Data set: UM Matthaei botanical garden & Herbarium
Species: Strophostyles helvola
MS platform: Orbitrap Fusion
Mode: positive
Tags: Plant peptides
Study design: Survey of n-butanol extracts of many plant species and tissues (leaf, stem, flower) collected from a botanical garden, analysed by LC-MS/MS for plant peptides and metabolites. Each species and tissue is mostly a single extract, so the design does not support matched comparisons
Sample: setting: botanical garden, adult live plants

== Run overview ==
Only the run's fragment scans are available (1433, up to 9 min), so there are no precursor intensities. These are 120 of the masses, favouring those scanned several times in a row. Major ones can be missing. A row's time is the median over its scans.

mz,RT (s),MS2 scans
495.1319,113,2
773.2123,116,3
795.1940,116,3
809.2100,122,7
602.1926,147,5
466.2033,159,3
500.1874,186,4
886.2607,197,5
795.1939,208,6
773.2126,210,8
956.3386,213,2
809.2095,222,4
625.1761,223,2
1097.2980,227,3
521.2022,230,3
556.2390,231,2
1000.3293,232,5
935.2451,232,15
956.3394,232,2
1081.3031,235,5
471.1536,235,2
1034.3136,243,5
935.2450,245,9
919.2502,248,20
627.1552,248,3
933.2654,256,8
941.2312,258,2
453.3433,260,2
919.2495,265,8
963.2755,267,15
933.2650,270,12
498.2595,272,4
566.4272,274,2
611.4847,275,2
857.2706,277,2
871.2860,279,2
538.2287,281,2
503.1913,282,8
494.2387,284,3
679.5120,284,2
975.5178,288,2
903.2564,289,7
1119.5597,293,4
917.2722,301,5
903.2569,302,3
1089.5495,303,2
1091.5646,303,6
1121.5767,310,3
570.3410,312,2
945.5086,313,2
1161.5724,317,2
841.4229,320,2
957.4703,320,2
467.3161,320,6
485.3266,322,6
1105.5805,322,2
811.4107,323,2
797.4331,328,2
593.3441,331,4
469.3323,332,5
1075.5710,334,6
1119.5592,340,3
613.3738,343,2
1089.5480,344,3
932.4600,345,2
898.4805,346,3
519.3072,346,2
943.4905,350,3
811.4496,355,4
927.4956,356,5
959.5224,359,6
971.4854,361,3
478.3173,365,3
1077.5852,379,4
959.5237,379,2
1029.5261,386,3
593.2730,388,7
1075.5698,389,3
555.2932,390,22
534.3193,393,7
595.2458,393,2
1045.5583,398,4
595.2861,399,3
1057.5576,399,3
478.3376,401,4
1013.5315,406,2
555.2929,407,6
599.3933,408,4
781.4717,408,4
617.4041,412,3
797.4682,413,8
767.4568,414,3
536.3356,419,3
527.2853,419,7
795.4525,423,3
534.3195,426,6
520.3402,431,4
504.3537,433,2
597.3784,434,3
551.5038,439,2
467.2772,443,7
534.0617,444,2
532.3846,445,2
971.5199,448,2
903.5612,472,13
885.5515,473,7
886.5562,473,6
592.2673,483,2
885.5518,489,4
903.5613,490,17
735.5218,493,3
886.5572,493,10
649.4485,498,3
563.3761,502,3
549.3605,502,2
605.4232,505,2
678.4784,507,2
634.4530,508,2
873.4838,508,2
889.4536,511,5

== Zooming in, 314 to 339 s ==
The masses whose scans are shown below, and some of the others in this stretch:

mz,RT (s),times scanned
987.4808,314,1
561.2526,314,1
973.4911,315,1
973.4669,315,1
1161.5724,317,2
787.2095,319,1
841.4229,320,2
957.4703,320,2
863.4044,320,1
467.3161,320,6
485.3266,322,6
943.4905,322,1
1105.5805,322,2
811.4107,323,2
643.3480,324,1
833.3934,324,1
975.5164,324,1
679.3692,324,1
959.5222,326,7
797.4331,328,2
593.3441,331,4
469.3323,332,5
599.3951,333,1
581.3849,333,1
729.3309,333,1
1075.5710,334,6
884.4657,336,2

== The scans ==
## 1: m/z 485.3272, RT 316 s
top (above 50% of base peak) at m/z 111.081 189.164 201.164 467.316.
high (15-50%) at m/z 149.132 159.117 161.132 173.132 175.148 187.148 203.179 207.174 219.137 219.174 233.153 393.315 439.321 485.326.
C30H45O5+; most likely C30H44O5 as [M+H]+. No structure assigned. Confidence 0.80. Class: Prenol lipids.
Fragment ions:
111.081 C7H11O+
149.132 C11H17+
159.117 C12H15+
161.132 C12H17+
173.132 C13H17+
175.148 C13H19+
187.148 C14H19+
189.164 C14H21+
201.164 C15H21+
203.179 C15H23+
207.174 C14H23O+
219.137 C14H19O2+
219.174 C15H23O+
233.153 C15H21O2+
393.315 C28H41O+ loss of C2H4O4
439.321 C29H43O3+ loss of CH2O2
467.316 C30H43O4+ loss of H2O
485.326 C30H45O5+ (precursor)

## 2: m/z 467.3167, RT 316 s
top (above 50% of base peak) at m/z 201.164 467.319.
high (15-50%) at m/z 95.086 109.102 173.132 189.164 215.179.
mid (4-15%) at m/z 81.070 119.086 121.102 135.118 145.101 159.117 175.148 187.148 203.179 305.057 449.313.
Elutes with scan 1, and together they fit one molecule, C30H44O5, as [M+H]+ there and [M+H-H2O]+ here. Going by this scan only: By mass alone: 173.132 C13H17+, 159.117 C12H15+, 145.101 C11H13+, 135.118 C10H15+, 121.102 C9H13+, 119.086 C9H11+, 109.102 C8H13+, 95.086 C7H11+, 81.070 C6H9+.

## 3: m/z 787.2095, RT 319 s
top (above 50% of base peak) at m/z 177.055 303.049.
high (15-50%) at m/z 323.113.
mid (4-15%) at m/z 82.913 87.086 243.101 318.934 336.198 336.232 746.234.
Tentatively COc1cc(C=CC(=O)OCC2OC(OC3C(Oc4c(-c5ccc(O)c(O)c5)oc5cc(O)cc(O)c5c4=O)OC(C)C(O)C3O)C(O)C(O)C2O)ccc1O or a related isomer (C37H38O19, [M+H]+). Confidence 0.63. Class: Flavonoids.
Fragment ions:
177.055 C10H9O3+
243.101 C15H15O3+
303.049 C15H11O7+
323.113 C16H19O7+

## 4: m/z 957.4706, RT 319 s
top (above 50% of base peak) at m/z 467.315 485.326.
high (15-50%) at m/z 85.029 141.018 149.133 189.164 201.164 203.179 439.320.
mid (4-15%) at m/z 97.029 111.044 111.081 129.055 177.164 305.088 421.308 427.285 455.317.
C47H73O20+; most likely C47H72O20 as [M+H]+. No structure assigned. Confidence 0.76.
Fragment ions:
85.029 C4H5O2+
97.029 C5H5O2+
111.044 C6H7O2+
111.081 C7H11O+
129.055 C6H9O3+
141.018 C6H5O4+
149.133 C11H17+
177.164 C13H21+
189.164 C14H21+
201.164 C15H21+
203.179 C15H23+
305.088 C12H17O9+
427.285 C27H39O4+
439.320 C29H43O3+
455.317 C29H43O4+
467.315 C30H43O4+
485.326 C30H45O5+

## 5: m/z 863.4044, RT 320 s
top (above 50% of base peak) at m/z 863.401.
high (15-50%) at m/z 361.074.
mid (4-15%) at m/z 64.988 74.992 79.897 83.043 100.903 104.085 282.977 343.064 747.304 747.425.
Ion formula probably C42H64NaO17+.

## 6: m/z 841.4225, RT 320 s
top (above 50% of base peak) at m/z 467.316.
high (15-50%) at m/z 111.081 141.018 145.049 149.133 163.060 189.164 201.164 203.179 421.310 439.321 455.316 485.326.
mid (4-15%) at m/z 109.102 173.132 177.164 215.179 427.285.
C42H65O17+; most likely C42H64O17 as [M+H]+. No structure assigned. Confidence 0.96.
Fragment ions:
109.102 C8H13+
111.081 C7H11O+
141.018 C6H5O4+
145.049 C6H9O4+
149.133 C11H17+
163.060 C6H11O5+
173.132 C13H17+
177.164 C13H21+
189.164 C14H21+
201.164 C15H21+
203.179 C15H23+
215.179 C16H23+
421.310 C29H41O2+
427.285 C27H39O4+
439.321 C29H43O3+
455.316 C29H43O4+
467.316 C30H43O4+
485.326 C30H45O5+

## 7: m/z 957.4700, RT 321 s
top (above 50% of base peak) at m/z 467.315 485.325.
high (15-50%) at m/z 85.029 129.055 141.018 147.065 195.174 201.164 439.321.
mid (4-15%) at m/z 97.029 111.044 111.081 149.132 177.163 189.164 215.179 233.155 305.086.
C47H73O20+; most likely C47H72O20 as [M+H]+. No structure assigned. Confidence 0.78.
Fragment ions:
85.029 C4H5O2+
97.029 C5H5O2+
111.044 C6H7O2+
111.081 C7H11O+
129.055 C6H9O3+
141.018 C6H5O4+
147.065 C6H11O4+
149.132 C11H17+
177.163 C13H21+
189.164 C14H21+
195.174 C13H23O+
201.164 C15H21+
215.179 C16H23+
233.155 C15H21O2+
305.086 C12H17O9+
439.321 C29H43O3+
467.315 C30H43O4+
485.325 C30H45O5+

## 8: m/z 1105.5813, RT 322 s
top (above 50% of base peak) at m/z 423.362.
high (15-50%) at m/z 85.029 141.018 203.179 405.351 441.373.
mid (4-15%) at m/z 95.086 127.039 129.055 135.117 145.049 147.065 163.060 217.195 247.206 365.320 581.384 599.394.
C54H89O23+; most likely C54H88O23 as [M+H]+. No structure assigned. Confidence 0.98. Class: Prenol lipids.
Fragment ions:
85.029 C4H5O2+
95.086 C7H11+
127.039 C6H7O3+
129.055 C6H9O3+
135.117 C10H15+
141.018 C6H5O4+
145.049 C6H9O4+
147.065 C6H11O4+
163.060 C6H11O5+
203.179 C15H23+
217.195 C16H25+
247.206 C17H27O+
365.320 C27H41+
405.351 C30H45+
423.362 C30H47O+
441.373 C30H49O2+
Structure candidates for C54H88O23 [M+H]+, most likely first:
26% Primulic acid, CC1OC(OC2C(OC3CCC4(C)C(CCC5(C)C4CC=C4C6CC(C)(C)CCC6(CO)C(O)CC45C)C3(C)C)OC(C(=O)O)C(OC3OC(COC4OC(CO)C(O)C(O)C4O)C(O)C(O)C3O)C2O)C(O)C(O)C1O
6% CC1OC(OC2C(OC3OC(CO)C(O)C(O)C3OC3OC(CO)C(O)C(O)C3O)OC(C(=O)OC3CCC4(C)C(CCC5(C)C4CC=C4C6CC(C)(C)CCC6(CO)C(O)CC45C)C3(C)C)C(O)C2O)C(O)C(O)C1O
68% not listed

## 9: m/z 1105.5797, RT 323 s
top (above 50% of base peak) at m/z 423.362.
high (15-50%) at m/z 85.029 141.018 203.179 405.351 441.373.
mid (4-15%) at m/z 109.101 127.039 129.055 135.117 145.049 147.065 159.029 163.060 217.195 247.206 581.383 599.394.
C54H89O23+; most likely C54H88O23 as [M+H]+. No structure assigned. Confidence 0.98. Class: Prenol lipids.
Fragment ions:
85.029 C4H5O2+
109.101 C8H13+
127.039 C6H7O3+
129.055 C6H9O3+
135.117 C10H15+
141.018 C6H5O4+
145.049 C6H9O4+
147.065 C6H11O4+
159.029 C6H7O5+
163.060 C6H11O5+
203.179 C15H23+
217.195 C16H25+
247.206 C17H27O+
405.351 C30H45+
423.362 C30H47O+
441.373 C30H49O2+
Structure candidates for C54H88O23 [M+H]+, most likely first:
26% Primulic acid, CC1OC(OC2C(OC3CCC4(C)C(CCC5(C)C4CC=C4C6CC(C)(C)CCC6(CO)C(O)CC45C)C3(C)C)OC(C(=O)O)C(OC3OC(COC4OC(CO)C(O)C(O)C4O)C(O)C(O)C3O)C2O)C(O)C(O)C1O
6% CC1OC(OC2C(OC3OC(CO)C(O)C(O)C3OC3OC(CO)C(O)C(O)C3O)OC(C(=O)OC3CCC4(C)C(CCC5(C)C4CC=C4C6CC(C)(C)CCC6(CO)C(O)CC45C)C3(C)C)C(O)C2O)C(O)C(O)C1O
68% not listed

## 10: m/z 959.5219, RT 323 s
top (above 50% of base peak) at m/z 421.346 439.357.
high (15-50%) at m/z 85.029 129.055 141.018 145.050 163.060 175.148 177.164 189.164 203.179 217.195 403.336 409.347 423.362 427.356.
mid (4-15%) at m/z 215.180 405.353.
C48H79O19+; most likely C48H78O19 as [M+H]+. No structure assigned. Confidence 0.96.
Fragment ions:
85.029 C4H5O2+
129.055 C6H9O3+
141.018 C6H5O4+
145.050 C6H9O4+
163.060 C6H11O5+
175.148 C13H19+
177.164 C13H21+
189.164 C14H21+
203.179 C15H23+
215.180 C16H23+
217.195 C16H25+
403.336 C30H43+
405.353 C30H45+
409.347 C29H45O+
421.346 C30H45O+
423.362 C30H47O+
427.356 C29H47O2+
439.357 C30H47O2+
Structure candidates for C48H78O19 [M+H]+, most likely first:
20% CC1OC(OC2C(OC3C(OC4CCC5(C)C(CCC6(C)C5CC=C5C7CC(C)(CO)CC(O)C7(C)CCC56C)C4(C)CO)OC(C(=O)O)C(O)C3O)OC(CO)C(O)C2O)C(O)C(O)C1O
10% soyasaponin A3, CC1OC(OC2C(OC3C(OC4CCC5(C)C(CCC6(C)C5CC=C5C7CC(C)(C)C(O)C(O)C7(C)CCC56C)C4(C)CO)OC(C(=O)O)C(O)C3O)OC(CO)C(O)C2O)C(O)C(O)C1O
70% not listed

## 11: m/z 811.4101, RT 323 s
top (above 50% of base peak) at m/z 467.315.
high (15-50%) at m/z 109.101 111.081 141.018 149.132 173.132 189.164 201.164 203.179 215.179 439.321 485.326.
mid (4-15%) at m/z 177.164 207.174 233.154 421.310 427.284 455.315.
C41H63O16+; most likely C41H62O16 as [M+H]+. No structure assigned. Confidence 0.96.
Fragment ions:
109.101 C8H13+
111.081 C7H11O+
141.018 C6H5O4+
149.132 C11H17+
173.132 C13H17+
177.164 C13H21+
189.164 C14H21+
201.164 C15H21+
203.179 C15H23+
207.174 C14H23O+
215.179 C16H23+
233.154 C15H21O2+
421.310 C29H41O2+
427.284 C27H39O4+
439.321 C29H43O3+
455.315 C29H43O4+
467.315 C30H43O4+
485.326 C30H45O5+

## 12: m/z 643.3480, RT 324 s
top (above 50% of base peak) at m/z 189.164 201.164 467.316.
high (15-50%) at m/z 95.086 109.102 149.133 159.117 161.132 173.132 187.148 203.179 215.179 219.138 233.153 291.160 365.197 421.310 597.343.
Ion formula probably C36H51O10+. Confidence 0.76.
Fragment ions:
95.086 C7H11+
109.102 C8H13+
149.133 C11H17+
159.117 C12H15+
161.132 C12H17+
173.132 C13H17+
187.148 C14H19+
189.164 C14H21+
201.164 C15H21+
203.179 C15H23+
215.179 C16H23+
219.138 C14H19O2+
233.153 C15H21O2+
291.160 C17H23O4+
365.197 C20H29O6+
421.310 C29H41O2+
467.316 C30H43O4+
597.343 C35H49O8+ loss of CH2O2

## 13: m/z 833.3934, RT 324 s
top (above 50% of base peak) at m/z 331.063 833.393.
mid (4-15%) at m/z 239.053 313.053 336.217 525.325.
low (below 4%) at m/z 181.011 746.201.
Appears at about the same time as scan 11, and together they fit one molecule, C41H62O16, as [M+H]+ there and [M+Na]+ here. The ion is then C41H62NaO16+.
Fragment ions:
181.011 C6H6NaO5+
239.053 C9H12NaO6+
313.053 C11H14NaO9+
331.063 C11H16NaO10+
833.393 C41H62NaO16+ (precursor)

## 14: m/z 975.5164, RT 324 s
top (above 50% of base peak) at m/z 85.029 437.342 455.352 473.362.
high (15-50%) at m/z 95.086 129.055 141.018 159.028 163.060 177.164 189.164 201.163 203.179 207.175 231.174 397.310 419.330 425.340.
Tentatively CC1OC(OC2C(OC3C(OC4CCC5(C)C(CCC6(C)C5CC=C5C7CC(C)(CO)C(O)C(O)C7(C)CCC56C)C4(C)CO)OC(C(=O)O)C(O)C3O)OC(CO)C(O)C2O)C(O)C(O)C1O or a related isomer (C48H78O20, [M+H]+). Confidence 0.52. Class: Prenol lipids.
Fragment ions:
85.029 C4H5O2+
95.086 C7H11+
129.055 C6H9O3+
141.018 C6H5O4+
159.028 C6H7O5+
163.060 C6H11O5+
177.164 C13H21+
189.164 C14H21+
201.163 C15H21+
203.179 C15H23+
207.175 C14H23O+
231.174 C16H23O+
397.310 C27H41O2+
419.330 C30H43O+
425.340 C29H45O2+
437.342 C30H45O2+
455.352 C30H47O3+
473.362 C30H49O4+

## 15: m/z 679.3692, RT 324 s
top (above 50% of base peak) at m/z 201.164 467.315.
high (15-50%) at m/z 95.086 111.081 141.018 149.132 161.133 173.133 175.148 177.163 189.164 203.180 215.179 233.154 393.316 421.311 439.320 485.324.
C36H55O12+; most likely C36H54O12 as [M+H]+. No structure assigned. Confidence 0.97.
Fragment ions:
95.086 C7H11+
111.081 C7H11O+
141.018 C6H5O4+
149.132 C11H17+
161.133 C12H17+
173.133 C13H17+
175.148 C13H19+
177.163 C13H21+
189.164 C14H21+
201.164 C15H21+
203.180 C15H23+
215.179 C16H23+
233.154 C15H21O2+
393.316 C28H41O+
421.311 C29H41O2+
439.320 C29H43O3+
467.315 C30H43O4+

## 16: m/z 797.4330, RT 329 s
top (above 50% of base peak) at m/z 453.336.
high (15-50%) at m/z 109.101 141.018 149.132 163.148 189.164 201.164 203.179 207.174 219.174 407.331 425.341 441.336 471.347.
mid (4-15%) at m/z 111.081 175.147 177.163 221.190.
C41H65O15+; most likely C41H64O15 as [M+H]+. No structure assigned. Confidence 0.93.
Fragment ions:
109.101 C8H13+
111.081 C7H11O+
141.018 C6H5O4+
149.132 C11H17+
163.148 C12H19+
175.147 C13H19+
177.163 C13H21+
189.164 C14H21+
201.164 C15H21+
203.179 C15H23+
207.174 C14H23O+
219.174 C15H23O+
221.190 C15H25O+
407.331 C29H43O+
425.341 C29H45O2+
441.336 C29H45O3+
453.336 C30H45O3+
471.347 C30H47O4+

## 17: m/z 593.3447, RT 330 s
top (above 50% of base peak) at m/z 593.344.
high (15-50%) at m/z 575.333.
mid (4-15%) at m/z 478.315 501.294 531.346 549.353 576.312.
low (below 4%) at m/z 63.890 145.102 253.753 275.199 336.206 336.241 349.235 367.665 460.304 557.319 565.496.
C34H50NaO7+; most likely C34H50O7 as [M+Na]+. No structure assigned. This ion alone may not settle the call. Confidence 0.71.
Fragment ions:
275.199 C16H28NaO2+
336.206 C21H29NaO2+•
349.235 C19H34NaO4+
531.346 C33H48NaO4+ loss of CH2O3
575.333 C34H48NaO6+ loss of H2O
593.344 C34H50NaO7+ (precursor)

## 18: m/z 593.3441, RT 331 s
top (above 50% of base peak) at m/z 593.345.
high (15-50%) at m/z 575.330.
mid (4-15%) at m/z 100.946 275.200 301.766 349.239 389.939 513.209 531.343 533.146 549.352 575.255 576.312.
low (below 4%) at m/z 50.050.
Ion formula C34H50NaO7+; adduct and structure open. This ion alone may not settle the call.

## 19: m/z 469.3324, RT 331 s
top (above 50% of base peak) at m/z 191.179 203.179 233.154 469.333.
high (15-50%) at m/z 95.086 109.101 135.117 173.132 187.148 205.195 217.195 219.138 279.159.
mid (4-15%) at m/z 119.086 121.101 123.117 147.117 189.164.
Level 3: related to the [M+H-H2O]+ ion of 3-O-acetyl-11-hydroxy-beta-boswellic acid, CC(=O)OC1CCC2(C)C(CCC3(C)C2C(O)C=C2C4C(C)C(C)CCC4(C)CCC23C)C1(C)C(=O)O, with -C2H4 (-28.0313 Da). That gives C30H45O4+. The link is tentative.
Fragment ions:
95.086 C7H11+
109.101 C8H13+
119.086 C9H11+
121.101 C9H13+
123.117 C9H15+
135.117 C10H15+
147.117 C11H15+
173.132 C13H17+
187.148 C14H19+
189.164 C14H21+
191.179 C14H23+
203.179 C15H23+
205.195 C15H25+
217.195 C16H25+
219.138 C14H19O2+
233.154 C15H21O2+
469.333 C30H45O4+ (precursor)

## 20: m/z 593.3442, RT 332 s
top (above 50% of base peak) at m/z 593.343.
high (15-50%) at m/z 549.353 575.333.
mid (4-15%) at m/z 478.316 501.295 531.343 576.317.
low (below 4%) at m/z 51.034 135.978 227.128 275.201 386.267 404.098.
Ion formula C34H50NaO7+; adduct and structure open. This ion alone may not settle the call.

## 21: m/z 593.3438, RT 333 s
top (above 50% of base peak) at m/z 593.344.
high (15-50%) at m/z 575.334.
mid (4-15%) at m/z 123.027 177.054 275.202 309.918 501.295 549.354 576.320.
C34H50NaO7+; most likely C34H50O7 as [M+Na]+. No structure assigned. This ion alone may not settle the call. Confidence 0.79.
Fragment ions:
177.054 C10H9O3+
549.354 C33H50NaO5+ loss of CO2
575.334 C34H48NaO6+ loss of H2O
593.344 C34H50NaO7+ (precursor)

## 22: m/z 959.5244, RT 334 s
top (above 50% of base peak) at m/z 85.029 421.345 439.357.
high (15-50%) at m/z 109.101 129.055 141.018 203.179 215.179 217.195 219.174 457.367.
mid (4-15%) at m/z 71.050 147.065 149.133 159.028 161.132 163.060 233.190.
C48H79O19+; most likely C48H78O19 as [M+H]+. No structure assigned. Confidence 0.99.
Fragment ions:
71.050 C4H7O+
85.029 C4H5O2+
109.101 C8H13+
129.055 C6H9O3+
141.018 C6H5O4+
147.065 C6H11O4+
149.133 C11H17+
159.028 C6H7O5+
161.132 C12H17+
163.060 C6H11O5+
203.179 C15H23+
215.179 C16H23+
217.195 C16H25+
219.174 C15H23O+
233.190 C16H25O+
421.345 C30H45O+
439.357 C30H47O2+
457.367 C30H49O3+
Structure candidates for C48H78O19 [M+H]+, most likely first:
20% CC1OC(OC2C(OC3C(OC4CCC5(C)C(CCC6(C)C5CC=C5C7CC(C)(CO)CC(O)C7(C)CCC56C)C4(C)CO)OC(C(=O)O)C(O)C3O)OC(CO)C(O)C2O)C(O)C(O)C1O
10% soyasaponin A3, CC1OC(OC2C(OC3C(OC4CCC5(C)C(CCC6(C)C5CC=C5C7CC(C)(C)C(O)C(O)C7(C)CCC56C)C4(C)CO)OC(C(=O)O)C(O)C3O)OC(CO)C(O)C2O)C(O)C(O)C1O
70% not listed

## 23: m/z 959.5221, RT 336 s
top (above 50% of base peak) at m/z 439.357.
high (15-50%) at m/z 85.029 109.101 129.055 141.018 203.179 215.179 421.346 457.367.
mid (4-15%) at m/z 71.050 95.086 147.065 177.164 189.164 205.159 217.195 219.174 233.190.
C48H79O19+; most likely C48H78O19 as [M+H]+. No structure assigned. Confidence 0.99.
Fragment ions:
71.050 C4H7O+
85.029 C4H5O2+
95.086 C7H11+
109.101 C8H13+
129.055 C6H9O3+
141.018 C6H5O4+
147.065 C6H11O4+
177.164 C13H21+
189.164 C14H21+
203.179 C15H23+
205.159 C14H21O+
215.179 C16H23+
217.195 C16H25+
219.174 C15H23O+
233.190 C16H25O+
421.346 C30H45O+
439.357 C30H47O2+
457.367 C30H49O3+
Structure candidates for C48H78O19 [M+H]+, most likely first:
20% CC1OC(OC2C(OC3C(OC4CCC5(C)C(CCC6(C)C5CC=C5C7CC(C)(CO)CC(O)C7(C)CCC56C)C4(C)CO)OC(C(=O)O)C(O)C3O)OC(CO)C(O)C2O)C(O)C(O)C1O
10% soyasaponin A3, CC1OC(OC2C(OC3C(OC4CCC5(C)C(CCC6(C)C5CC=C5C7CC(C)(C)C(O)C(O)C7(C)CCC56C)C4(C)CO)OC(C(=O)O)C(O)C3O)OC(CO)C(O)C2O)C(O)C(O)C1O
70% not listed

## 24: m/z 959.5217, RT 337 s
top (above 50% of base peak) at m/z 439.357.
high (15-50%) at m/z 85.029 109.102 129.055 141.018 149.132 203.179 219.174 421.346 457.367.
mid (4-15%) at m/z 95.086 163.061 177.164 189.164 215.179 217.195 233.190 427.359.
C48H79O19+; most likely C48H78O19 as [M+H]+. No structure assigned. Confidence 0.99.
Fragment ions:
85.029 C4H5O2+
95.086 C7H11+
109.102 C8H13+
129.055 C6H9O3+
141.018 C6H5O4+
149.132 C11H17+
163.061 C6H11O5+
177.164 C13H21+
189.164 C14H21+
203.179 C15H23+
215.179 C16H23+
217.195 C16H25+
219.174 C15H23O+
233.190 C16H25O+
421.346 C30H45O+
427.359 C29H47O2+
439.357 C30H47O2+
457.367 C30H49O3+
Structure candidates for C48H78O19 [M+H]+, most likely first:
20% CC1OC(OC2C(OC3C(OC4CCC5(C)C(CCC6(C)C5CC=C5C7CC(C)(CO)CC(O)C7(C)CCC56C)C4(C)CO)OC(C(=O)O)C(O)C3O)OC(CO)C(O)C2O)C(O)C(O)C1O
10% soyasaponin A3, CC1OC(OC2C(OC3C(OC4CCC5(C)C(CCC6(C)C5CC=C5C7CC(C)(C)C(O)C(O)C7(C)CCC56C)C4(C)CO)OC(C(=O)O)C(O)C3O)OC(CO)C(O)C2O)C(O)C(O)C1O
70% not listed

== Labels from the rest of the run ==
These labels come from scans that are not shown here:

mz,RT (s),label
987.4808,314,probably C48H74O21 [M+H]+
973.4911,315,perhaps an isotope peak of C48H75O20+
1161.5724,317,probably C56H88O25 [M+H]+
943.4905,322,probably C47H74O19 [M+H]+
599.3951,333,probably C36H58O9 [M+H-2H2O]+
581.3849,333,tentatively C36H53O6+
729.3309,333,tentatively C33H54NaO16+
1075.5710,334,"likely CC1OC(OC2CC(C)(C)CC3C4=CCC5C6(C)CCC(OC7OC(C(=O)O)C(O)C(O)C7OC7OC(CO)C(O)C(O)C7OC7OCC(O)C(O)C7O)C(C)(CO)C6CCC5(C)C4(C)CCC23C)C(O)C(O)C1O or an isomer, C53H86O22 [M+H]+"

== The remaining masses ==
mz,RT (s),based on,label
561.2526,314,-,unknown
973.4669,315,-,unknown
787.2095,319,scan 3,"tentatively COc1cc(C=CC(=O)OCC2OC(OC3C(Oc4c(-c5ccc(O)c(O)c5)oc5cc(O)cc(O)c5c4=O)OC(C)C(O)C3O)C(O)C(O)C2O)ccc1O or an isomer, C37H38O19 [M+H]+"
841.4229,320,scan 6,probably C42H64O17 [M+H]+
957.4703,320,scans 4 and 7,probably C47H72O20 [M+H]+
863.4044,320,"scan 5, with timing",probably [M+Na]+ of the molecule that gives 841.4229 (C42H64O17)
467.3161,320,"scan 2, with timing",probably [M+H-H2O]+ of the molecule that gives 485.3266 (C30H44O5)
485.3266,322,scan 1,probably C30H44O5 [M+H]+
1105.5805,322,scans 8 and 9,probably C54H88O23 [M+H]+
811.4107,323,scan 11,probably C41H62O16 [M+H]+
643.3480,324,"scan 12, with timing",probably [M+H-2H2O]+ of the molecule that gives 679.3692 (C36H54O12)
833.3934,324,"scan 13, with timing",probably [M+Na]+ of the molecule that gives 811.4107 (C41H62O16)
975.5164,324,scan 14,"tentatively CC1OC(OC2C(OC3C(OC4CCC5(C)C(CCC6(C)C5CC=C5C7CC(C)(CO)C(O)C(O)C7(C)CCC56C)C4(C)CO)OC(C(=O)O)C(O)C3O)OC(CO)C(O)C2O)C(O)C(O)C1O or an isomer, C48H78O20 [M+H]+"
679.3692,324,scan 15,probably C36H54O12 [M+H]+
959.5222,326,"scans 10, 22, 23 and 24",probably C48H78O19 [M+H]+
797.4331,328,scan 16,probably C41H64O15 [M+H]+
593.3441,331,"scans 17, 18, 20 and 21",probably C34H50O7 [M+Na]+
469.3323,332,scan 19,C30H45O4+
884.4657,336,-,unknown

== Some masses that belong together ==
- At 320 s, 2 masses probably come from one molecule, C42H64O17: 841.4229 [M+H]+ and 863.4044 [M+Na]+.
- At 322 s, 2 masses probably come from one molecule, C30H44O5: 485.3266 [M+H]+ and 467.3161 [M+H-H2O]+.
- At 323 s, 2 masses probably come from one molecule, C41H62O16: 811.4107 [M+H]+ and 833.3934 [M+Na]+.
- At 324 s, 2 masses probably come from one molecule, C36H54O12: 679.3692 [M+H]+ and 643.3480 [M+H-2H2O]+.